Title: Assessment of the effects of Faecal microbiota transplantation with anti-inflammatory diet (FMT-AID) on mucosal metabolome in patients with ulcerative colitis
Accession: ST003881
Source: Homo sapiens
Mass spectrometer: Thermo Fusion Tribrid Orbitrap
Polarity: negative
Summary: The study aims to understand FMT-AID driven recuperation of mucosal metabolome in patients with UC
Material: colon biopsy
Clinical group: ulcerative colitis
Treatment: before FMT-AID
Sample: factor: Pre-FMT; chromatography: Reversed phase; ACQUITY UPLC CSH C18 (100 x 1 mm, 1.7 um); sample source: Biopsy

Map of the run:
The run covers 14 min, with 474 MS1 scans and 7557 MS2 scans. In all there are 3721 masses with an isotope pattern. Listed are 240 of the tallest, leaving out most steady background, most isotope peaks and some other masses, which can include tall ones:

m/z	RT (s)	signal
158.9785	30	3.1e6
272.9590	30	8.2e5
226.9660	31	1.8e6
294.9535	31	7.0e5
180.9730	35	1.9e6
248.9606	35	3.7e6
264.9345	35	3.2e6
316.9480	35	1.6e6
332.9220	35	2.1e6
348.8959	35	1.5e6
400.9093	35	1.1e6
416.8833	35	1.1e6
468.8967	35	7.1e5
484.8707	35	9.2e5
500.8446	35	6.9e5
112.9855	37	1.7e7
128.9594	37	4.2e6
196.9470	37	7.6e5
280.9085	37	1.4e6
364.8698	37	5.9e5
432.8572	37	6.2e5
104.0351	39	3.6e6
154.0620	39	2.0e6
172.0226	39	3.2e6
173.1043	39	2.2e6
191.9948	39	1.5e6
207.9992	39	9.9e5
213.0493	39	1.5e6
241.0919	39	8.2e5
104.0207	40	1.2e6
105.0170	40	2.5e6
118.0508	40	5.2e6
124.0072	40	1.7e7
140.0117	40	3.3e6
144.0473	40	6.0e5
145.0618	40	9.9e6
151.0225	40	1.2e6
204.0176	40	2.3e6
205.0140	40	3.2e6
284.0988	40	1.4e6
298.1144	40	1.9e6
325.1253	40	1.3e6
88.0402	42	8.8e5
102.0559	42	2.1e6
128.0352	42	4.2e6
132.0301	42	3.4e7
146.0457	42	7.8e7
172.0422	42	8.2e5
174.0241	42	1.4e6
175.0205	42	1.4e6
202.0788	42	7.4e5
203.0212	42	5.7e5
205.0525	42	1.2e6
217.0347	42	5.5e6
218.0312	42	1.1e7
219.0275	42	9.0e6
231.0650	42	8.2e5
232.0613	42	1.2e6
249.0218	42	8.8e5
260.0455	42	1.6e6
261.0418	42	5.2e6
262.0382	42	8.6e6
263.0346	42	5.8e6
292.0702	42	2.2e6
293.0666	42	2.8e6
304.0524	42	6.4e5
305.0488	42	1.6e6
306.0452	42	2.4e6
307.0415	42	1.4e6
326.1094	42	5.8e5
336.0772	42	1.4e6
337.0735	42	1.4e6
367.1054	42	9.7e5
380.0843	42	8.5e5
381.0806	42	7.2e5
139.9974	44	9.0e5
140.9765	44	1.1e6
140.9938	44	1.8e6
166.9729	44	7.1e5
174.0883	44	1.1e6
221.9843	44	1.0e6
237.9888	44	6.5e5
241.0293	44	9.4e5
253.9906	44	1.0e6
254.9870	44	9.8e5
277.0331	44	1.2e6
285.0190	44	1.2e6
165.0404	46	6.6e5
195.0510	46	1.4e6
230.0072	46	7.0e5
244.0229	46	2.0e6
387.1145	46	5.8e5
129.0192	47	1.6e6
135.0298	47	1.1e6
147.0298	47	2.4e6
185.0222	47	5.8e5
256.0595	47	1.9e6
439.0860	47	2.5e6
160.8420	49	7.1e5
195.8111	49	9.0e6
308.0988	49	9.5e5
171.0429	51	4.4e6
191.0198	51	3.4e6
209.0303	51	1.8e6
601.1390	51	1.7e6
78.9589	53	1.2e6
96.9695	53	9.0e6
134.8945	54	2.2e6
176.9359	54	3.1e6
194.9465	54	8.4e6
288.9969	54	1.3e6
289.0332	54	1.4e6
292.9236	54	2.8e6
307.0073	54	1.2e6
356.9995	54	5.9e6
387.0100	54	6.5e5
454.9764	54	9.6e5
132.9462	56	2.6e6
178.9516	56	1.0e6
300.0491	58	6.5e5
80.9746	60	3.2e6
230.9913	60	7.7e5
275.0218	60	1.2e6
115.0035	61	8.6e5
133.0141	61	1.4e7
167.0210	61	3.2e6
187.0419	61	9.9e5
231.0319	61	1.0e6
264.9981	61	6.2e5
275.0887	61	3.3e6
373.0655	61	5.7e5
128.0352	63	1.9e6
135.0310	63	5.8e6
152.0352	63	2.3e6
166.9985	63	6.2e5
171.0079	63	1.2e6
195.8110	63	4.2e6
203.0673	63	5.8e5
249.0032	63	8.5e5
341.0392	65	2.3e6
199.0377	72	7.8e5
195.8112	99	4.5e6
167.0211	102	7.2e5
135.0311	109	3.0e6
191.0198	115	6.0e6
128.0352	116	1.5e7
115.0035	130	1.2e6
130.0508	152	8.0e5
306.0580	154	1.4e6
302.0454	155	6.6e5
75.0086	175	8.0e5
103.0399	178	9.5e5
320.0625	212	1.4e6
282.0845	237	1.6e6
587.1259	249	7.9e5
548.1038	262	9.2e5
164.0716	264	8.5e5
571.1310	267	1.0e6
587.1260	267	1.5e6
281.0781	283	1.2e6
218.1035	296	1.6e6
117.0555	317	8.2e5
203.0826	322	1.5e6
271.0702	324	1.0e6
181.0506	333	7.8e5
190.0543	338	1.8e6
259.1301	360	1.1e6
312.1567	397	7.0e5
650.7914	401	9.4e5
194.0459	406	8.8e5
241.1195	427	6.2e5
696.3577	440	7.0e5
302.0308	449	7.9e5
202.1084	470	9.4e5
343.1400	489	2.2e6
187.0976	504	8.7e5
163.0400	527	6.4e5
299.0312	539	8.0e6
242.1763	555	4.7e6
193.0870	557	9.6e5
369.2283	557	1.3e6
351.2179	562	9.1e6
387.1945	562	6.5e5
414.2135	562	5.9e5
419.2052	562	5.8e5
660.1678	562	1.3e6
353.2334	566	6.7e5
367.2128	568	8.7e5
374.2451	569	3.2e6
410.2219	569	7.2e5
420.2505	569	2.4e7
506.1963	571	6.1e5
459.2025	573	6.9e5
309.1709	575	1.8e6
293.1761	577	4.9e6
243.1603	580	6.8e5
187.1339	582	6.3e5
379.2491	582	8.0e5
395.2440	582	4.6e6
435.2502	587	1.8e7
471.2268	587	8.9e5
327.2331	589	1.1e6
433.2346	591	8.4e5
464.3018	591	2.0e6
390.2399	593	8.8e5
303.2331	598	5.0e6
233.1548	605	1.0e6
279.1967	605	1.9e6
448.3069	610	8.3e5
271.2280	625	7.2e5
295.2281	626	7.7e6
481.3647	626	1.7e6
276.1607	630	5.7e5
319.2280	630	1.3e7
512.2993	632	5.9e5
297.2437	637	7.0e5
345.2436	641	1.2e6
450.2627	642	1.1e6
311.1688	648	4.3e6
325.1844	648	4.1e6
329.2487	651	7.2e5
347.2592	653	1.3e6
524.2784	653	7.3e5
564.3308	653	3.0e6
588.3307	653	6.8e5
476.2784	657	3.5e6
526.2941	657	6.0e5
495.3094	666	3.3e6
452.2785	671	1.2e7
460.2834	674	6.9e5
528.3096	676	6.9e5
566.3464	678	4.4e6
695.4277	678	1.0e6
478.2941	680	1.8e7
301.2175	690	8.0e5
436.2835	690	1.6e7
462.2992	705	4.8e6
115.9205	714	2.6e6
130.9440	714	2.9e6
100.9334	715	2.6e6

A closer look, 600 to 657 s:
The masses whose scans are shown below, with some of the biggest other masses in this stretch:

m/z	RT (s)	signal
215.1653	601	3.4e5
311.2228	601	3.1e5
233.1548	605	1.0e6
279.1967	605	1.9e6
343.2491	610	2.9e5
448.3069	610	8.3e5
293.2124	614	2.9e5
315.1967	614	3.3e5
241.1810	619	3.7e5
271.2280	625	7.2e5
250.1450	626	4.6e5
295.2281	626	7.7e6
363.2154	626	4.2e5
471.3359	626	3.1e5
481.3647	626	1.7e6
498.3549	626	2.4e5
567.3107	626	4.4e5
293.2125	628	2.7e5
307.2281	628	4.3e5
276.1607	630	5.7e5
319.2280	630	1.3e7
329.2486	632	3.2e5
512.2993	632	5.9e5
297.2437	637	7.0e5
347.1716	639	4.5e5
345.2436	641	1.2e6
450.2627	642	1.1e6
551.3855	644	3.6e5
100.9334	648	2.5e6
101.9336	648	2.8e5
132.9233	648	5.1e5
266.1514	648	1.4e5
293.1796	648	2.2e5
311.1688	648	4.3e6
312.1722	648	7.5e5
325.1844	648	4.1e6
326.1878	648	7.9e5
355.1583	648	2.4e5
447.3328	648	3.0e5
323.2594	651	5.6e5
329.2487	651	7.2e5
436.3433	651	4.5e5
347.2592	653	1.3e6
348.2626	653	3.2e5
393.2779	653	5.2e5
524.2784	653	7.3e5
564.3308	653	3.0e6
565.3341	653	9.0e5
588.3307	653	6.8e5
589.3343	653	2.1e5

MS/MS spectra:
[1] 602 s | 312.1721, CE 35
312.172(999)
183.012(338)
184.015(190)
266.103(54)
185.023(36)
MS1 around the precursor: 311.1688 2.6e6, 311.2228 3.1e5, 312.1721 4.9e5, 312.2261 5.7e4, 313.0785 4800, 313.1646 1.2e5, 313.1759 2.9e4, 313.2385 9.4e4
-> Ion C17H27O3S-, likely [M-H]- of C17H28O3S; structure open. Likely class: Benzene and substituted derivatives. The selected precursor is its M+1 isotope peak.

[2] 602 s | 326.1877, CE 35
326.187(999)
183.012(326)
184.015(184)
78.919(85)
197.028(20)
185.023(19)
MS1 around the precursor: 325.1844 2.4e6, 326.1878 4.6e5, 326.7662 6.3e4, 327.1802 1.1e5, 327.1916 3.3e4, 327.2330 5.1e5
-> Tentatively 4-dodecan-6-ylbenzenesulfonic acid, CCCCCCC(CCCCC)c1ccc(S(=O)(=O)O)cc1 or a related isomer (C18H30O3S, [M-H]-). Likely class: Benzene and substituted derivatives. The selected precursor is its M+1 isotope peak.

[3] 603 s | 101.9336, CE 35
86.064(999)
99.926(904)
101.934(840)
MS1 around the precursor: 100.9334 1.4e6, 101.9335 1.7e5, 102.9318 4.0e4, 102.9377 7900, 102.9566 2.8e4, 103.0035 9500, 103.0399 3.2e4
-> Reads as inorganic or metal-containing ion. This scan alone may not settle the call.

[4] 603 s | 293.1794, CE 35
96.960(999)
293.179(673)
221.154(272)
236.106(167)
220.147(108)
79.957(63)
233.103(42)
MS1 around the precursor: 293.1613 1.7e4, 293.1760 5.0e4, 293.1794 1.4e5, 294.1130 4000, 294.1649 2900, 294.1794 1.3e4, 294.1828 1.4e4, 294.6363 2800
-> Ion C14H29O4S-, likely [M-H]- of C14H30O4S; structure open. This scan alone may not settle the call.
Peaks: m/z 293.179 C14H29O4S- (precursor); m/z 221.154 C14H21O2-; m/z 96.960 HO4S- loss of C14H28
Chance of each structure for C14H30O4S [M-H]-: Myristyl sulfate, CCCCCCCCCCCCCCOS(=O)(=O)O (10%); sodium-tetradecyl-sulfate, CCCCC(CC)CCC(CC(C)C)OS(=O)(=O)O (9%); not listed (81%)

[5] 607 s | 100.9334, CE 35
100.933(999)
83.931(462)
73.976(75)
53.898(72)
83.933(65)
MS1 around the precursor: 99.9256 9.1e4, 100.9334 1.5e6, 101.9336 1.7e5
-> Reads as inorganic or metal-containing ion.

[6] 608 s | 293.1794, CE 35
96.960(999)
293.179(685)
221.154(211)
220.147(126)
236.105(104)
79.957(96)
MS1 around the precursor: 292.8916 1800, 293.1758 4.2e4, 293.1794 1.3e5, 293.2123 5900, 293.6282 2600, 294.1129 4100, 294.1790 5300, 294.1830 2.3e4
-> Tentative: Myristyl sulfate (C14H30O4S, [M-H]-), CCCCCCCCCCCCCCOS(=O)(=O)O, or a close isomer. Branching and double-bond position are not determined by this spectrum. Compound class: Organic sulfuric acids and derivatives.
Peaks: m/z 293.179 C14H29O4S- (precursor); m/z 221.154 C14H21O2-; m/z 96.960 HO4S- loss of C14H28

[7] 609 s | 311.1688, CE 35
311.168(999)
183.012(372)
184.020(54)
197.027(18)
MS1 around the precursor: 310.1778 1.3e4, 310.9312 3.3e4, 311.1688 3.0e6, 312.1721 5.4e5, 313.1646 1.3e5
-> Ion C17H27O3S-, likely [M-H]- of C17H28O3S; structure open. Likely class: Benzene and substituted derivatives.
Peaks: m/z 311.168 C17H27O3S- (precursor); m/z 197.027 C9H9O3S- loss of C8H18; m/z 184.020 C8H8O3S-•; m/z 183.012 C8H7O3S- loss of C9H20
Chance of each structure for C17H28O3S [M-H]-: 4-undecan-3-ylbenzenesulfonic acid, CCCCCCCCC(CC)c1ccc(S(=O)(=O)O)cc1 (13%); 4-undecan-6-ylbenzenesulfonic acid, CCCCCC(CCCCC)c1ccc(S(=O)(=O)O)cc1 (11%); C11-LAS, CCCCCCC(CCCC)c1ccc(S(=O)(=O)O)cc1 (7%); 4-undecan-2-ylbenzenesulfonic acid, CCCCCCCCCC(C)c1ccc(S(=O)(=O)O)cc1 (7%); not listed (62%)

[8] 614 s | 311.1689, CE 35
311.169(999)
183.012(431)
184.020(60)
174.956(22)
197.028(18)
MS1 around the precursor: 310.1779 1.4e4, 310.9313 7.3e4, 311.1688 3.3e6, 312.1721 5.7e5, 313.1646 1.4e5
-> The ion is C17H27O3S-. Likely class: Benzene and substituted derivatives.
Peaks: m/z 311.169 C17H27O3S- (precursor); m/z 197.028 C9H9O3S- loss of C8H18; m/z 184.020 C8H8O3S-•; m/z 183.012 C8H7O3S- loss of C9H20

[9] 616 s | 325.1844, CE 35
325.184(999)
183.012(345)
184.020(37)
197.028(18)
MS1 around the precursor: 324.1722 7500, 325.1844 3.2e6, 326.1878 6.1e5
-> The ion is C18H29O3S-. Likely class: Benzene and substituted derivatives.
Peaks: m/z 325.184 C18H29O3S- (precursor); m/z 197.028 C9H9O3S- loss of C9H20; m/z 184.020 C8H8O3S-•; m/z 183.012 C8H7O3S- loss of C10H22

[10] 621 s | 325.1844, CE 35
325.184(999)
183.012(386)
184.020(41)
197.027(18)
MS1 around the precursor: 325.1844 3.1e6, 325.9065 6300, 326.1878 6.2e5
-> The ion is C18H29O3S-. Likely class: Benzene and substituted derivatives.
Peaks: m/z 325.184 C18H29O3S- (precursor); m/z 197.027 C9H9O3S- loss of C9H20; m/z 184.020 C8H8O3S-•; m/z 183.012 C8H7O3S- loss of C10H22

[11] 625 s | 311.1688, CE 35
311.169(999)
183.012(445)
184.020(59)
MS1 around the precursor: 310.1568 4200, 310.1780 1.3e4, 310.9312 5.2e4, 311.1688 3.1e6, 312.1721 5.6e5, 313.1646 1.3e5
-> The ion is C17H27O3S-. Likely class: Benzene and substituted derivatives.
Peaks: m/z 311.169 C17H27O3S- (precursor); m/z 184.020 C8H8O3S-•; m/z 183.012 C8H7O3S- loss of C9H20

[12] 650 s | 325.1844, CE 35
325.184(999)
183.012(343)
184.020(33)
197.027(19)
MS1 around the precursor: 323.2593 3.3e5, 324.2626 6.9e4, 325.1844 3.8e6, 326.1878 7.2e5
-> The ion is C18H29O3S-. Likely class: Benzene and substituted derivatives.
Peaks: m/z 325.184 C18H29O3S- (precursor); m/z 197.027 C9H9O3S- loss of C9H20; m/z 183.012 C8H7O3S- loss of C10H22

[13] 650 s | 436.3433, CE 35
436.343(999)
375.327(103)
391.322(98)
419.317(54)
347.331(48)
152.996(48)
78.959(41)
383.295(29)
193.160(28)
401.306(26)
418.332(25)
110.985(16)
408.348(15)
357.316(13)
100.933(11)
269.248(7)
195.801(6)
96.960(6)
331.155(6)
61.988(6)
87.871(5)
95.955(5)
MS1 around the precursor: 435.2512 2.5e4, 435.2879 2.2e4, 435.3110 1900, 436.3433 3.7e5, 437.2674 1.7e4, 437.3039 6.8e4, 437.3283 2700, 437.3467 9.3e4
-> Ion C26H46NO4-, likely [M-H]- of C26H47NO4; structure open.
Peaks: m/z 436.343 C26H46NO4- (precursor); m/z 419.317 C26H43O4- loss of NH3; m/z 418.332 C26H44NO3- loss of H2O; m/z 408.348 C25H46NO3- loss of CO; m/z 401.306 C26H41O3- loss of H2O + NH3; m/z 391.322 C25H43O3- loss of CH3NO; m/z 383.295 C26H39O2- loss of 2 H2O + NH3; m/z 375.327 C25H43O2- loss of CH3NO2; m/z 357.316 C25H41O- loss of CH5NO3; m/z 347.331 C24H43O- loss of C2H3NO3; m/z 269.248 C17H33O2- loss of C9H13NO2; m/z 193.160 C13H21O-

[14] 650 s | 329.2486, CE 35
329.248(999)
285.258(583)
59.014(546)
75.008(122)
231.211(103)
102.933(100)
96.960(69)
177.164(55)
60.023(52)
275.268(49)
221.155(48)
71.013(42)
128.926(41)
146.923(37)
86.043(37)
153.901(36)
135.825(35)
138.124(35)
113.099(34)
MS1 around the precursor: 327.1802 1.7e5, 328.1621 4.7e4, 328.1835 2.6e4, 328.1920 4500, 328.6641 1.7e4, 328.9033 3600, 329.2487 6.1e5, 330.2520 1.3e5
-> Ion C22H33O2-, likely [M-H]- of C22H34O2; structure open. Likely class: Fatty Acyls.
Peaks: m/z 329.248 C22H33O2- (precursor); m/z 285.258 C21H33- loss of CO2; m/z 231.211 C17H27- loss of C5H6O2; m/z 221.155 C14H21O2- loss of C8H12; m/z 177.164 C13H21- loss of C9H12O2; m/z 71.013 C3H3O2-; m/z 59.014 C2H3O2-

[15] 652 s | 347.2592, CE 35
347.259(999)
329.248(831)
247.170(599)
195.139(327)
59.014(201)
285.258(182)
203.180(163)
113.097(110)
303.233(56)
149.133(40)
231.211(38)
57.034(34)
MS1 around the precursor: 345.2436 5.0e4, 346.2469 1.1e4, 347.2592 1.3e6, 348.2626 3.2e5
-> The ion is C22H35O3-. Likely class: Fatty Acyls.
Peaks: m/z 347.259 C22H35O3- (precursor); m/z 329.248 C22H33O2- loss of H2O; m/z 303.233 C20H31O2- loss of C2H4O; m/z 285.258 C21H33- loss of CH2O3; m/z 247.170 C16H23O2- loss of C6H12O; m/z 231.211 C17H27- loss of C5H8O3; m/z 203.180 C15H23- loss of C7H12O3; m/z 195.139 C12H19O2- loss of C10H16O; m/z 149.133 C11H17- loss of C11H18O3; m/z 113.097 C7H13O-; m/z 59.014 C2H3O2-; m/z 57.034 C3H5O-

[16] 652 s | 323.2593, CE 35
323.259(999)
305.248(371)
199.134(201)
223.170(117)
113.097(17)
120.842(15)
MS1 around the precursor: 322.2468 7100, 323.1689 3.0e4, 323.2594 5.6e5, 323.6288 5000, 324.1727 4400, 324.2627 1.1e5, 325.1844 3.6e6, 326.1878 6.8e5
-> Tentatively the lipid FA 20:2;O (C20H36O3, [M-H]-).
Peaks: m/z 323.259 C20H35O3- (precursor); m/z 305.248 C20H33O2- loss of H2O; m/z 223.170 C14H23O2- loss of C6H12O; m/z 199.134 C11H19O3- loss of C9H16; m/z 113.097 C7H13O-

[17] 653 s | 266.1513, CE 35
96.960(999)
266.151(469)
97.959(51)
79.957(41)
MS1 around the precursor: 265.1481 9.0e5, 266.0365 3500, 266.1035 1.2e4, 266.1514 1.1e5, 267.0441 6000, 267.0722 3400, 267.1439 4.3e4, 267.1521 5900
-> [M-H]- of C12H26O4S; probably Dodecyl sulfate, CCCCCCCCCCCCOS(=O)(=O)O or a near isomer. Likely class: Organic sulfuric acids and derivatives. The selected precursor is its M+1 isotope peak.

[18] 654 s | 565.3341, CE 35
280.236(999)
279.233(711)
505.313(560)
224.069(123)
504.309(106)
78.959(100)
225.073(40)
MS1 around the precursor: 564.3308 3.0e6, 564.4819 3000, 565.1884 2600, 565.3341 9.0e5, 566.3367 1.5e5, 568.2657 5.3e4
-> The ion is C27H51NO9P-. The selected precursor is its M+1 isotope peak.

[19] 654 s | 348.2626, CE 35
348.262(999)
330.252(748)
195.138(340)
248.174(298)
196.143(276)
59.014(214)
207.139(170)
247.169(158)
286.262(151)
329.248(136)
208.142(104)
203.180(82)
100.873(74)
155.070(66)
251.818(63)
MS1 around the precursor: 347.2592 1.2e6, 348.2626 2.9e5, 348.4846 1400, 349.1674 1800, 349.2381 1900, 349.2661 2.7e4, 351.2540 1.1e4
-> The ion is C22H35O3-. The selected precursor is its M+1 isotope peak.

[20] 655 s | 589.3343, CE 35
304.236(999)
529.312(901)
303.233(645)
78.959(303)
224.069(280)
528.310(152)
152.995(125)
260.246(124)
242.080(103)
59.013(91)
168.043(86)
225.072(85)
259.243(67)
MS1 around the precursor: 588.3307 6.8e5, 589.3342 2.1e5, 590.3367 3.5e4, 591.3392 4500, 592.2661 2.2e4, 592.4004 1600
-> The ion is C29H51NO9P-. The selected precursor is its M+1 isotope peak.

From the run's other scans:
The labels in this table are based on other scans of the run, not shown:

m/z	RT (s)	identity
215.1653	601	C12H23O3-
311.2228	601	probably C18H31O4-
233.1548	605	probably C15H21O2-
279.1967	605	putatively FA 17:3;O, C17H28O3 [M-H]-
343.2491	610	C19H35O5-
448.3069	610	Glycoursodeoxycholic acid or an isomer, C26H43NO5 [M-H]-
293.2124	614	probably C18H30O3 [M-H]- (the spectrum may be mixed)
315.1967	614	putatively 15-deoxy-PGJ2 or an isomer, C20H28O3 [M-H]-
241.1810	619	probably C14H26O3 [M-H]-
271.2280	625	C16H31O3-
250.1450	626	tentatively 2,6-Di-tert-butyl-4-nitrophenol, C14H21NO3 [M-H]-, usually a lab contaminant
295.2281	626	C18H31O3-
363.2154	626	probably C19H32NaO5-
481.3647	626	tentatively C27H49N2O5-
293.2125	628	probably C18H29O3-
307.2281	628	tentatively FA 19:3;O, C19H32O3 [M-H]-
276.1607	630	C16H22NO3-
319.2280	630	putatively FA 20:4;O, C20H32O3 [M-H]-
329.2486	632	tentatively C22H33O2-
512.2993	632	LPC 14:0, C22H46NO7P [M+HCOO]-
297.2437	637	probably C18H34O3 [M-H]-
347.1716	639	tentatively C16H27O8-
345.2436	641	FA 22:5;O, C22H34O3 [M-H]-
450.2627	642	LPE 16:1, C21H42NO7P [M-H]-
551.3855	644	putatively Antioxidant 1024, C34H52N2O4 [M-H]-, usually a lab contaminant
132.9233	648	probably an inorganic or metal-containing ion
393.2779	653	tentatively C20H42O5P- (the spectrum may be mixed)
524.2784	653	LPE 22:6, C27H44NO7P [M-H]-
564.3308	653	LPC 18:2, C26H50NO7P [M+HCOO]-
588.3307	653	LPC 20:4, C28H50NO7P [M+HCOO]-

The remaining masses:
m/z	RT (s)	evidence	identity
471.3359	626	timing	probably [M+Cl]- of the molecule that gives 481.3647 (tentatively C26H48N2O3)
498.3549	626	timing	probably [M+NO3]- of the molecule that gives 481.3647 (tentatively C26H48N2O3)
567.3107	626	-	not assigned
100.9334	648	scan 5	probably an inorganic or metal-containing ion
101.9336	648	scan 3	probably an inorganic or metal-containing ion
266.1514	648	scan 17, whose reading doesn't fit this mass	not assigned
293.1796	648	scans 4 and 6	tentatively Myristyl sulfate or an isomer, C14H30O4S [M-H]-, usually a lab contaminant
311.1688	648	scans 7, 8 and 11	probably C17H28O3S [M-H]-
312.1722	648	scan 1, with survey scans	probably an isotope peak of 311.1688
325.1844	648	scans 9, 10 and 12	C18H29O3S-
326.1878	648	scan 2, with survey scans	probably an isotope peak of 325.1844
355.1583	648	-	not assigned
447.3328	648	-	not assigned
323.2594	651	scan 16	tentatively FA 20:2;O, C20H36O3 [M-H]-
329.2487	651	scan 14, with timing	C22H33O2-, probably an in-source fragment of the molecule that gives 347.2592 (C22H35O3-)
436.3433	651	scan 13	probably C26H47NO4 [M-H]-
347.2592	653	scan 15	C22H35O3-
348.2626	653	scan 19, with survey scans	probably an isotope peak of 347.2592
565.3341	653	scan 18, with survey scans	probably an isotope peak of 564.3308
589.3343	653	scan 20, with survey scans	probably an isotope peak of 588.3307

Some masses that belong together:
- At 626 s, 3 masses probably come from one molecule, C26H48N2O3: 481.3647 [M+HCOO]-, 471.3359 [M+Cl]- and 498.3549 [M+NO3]-.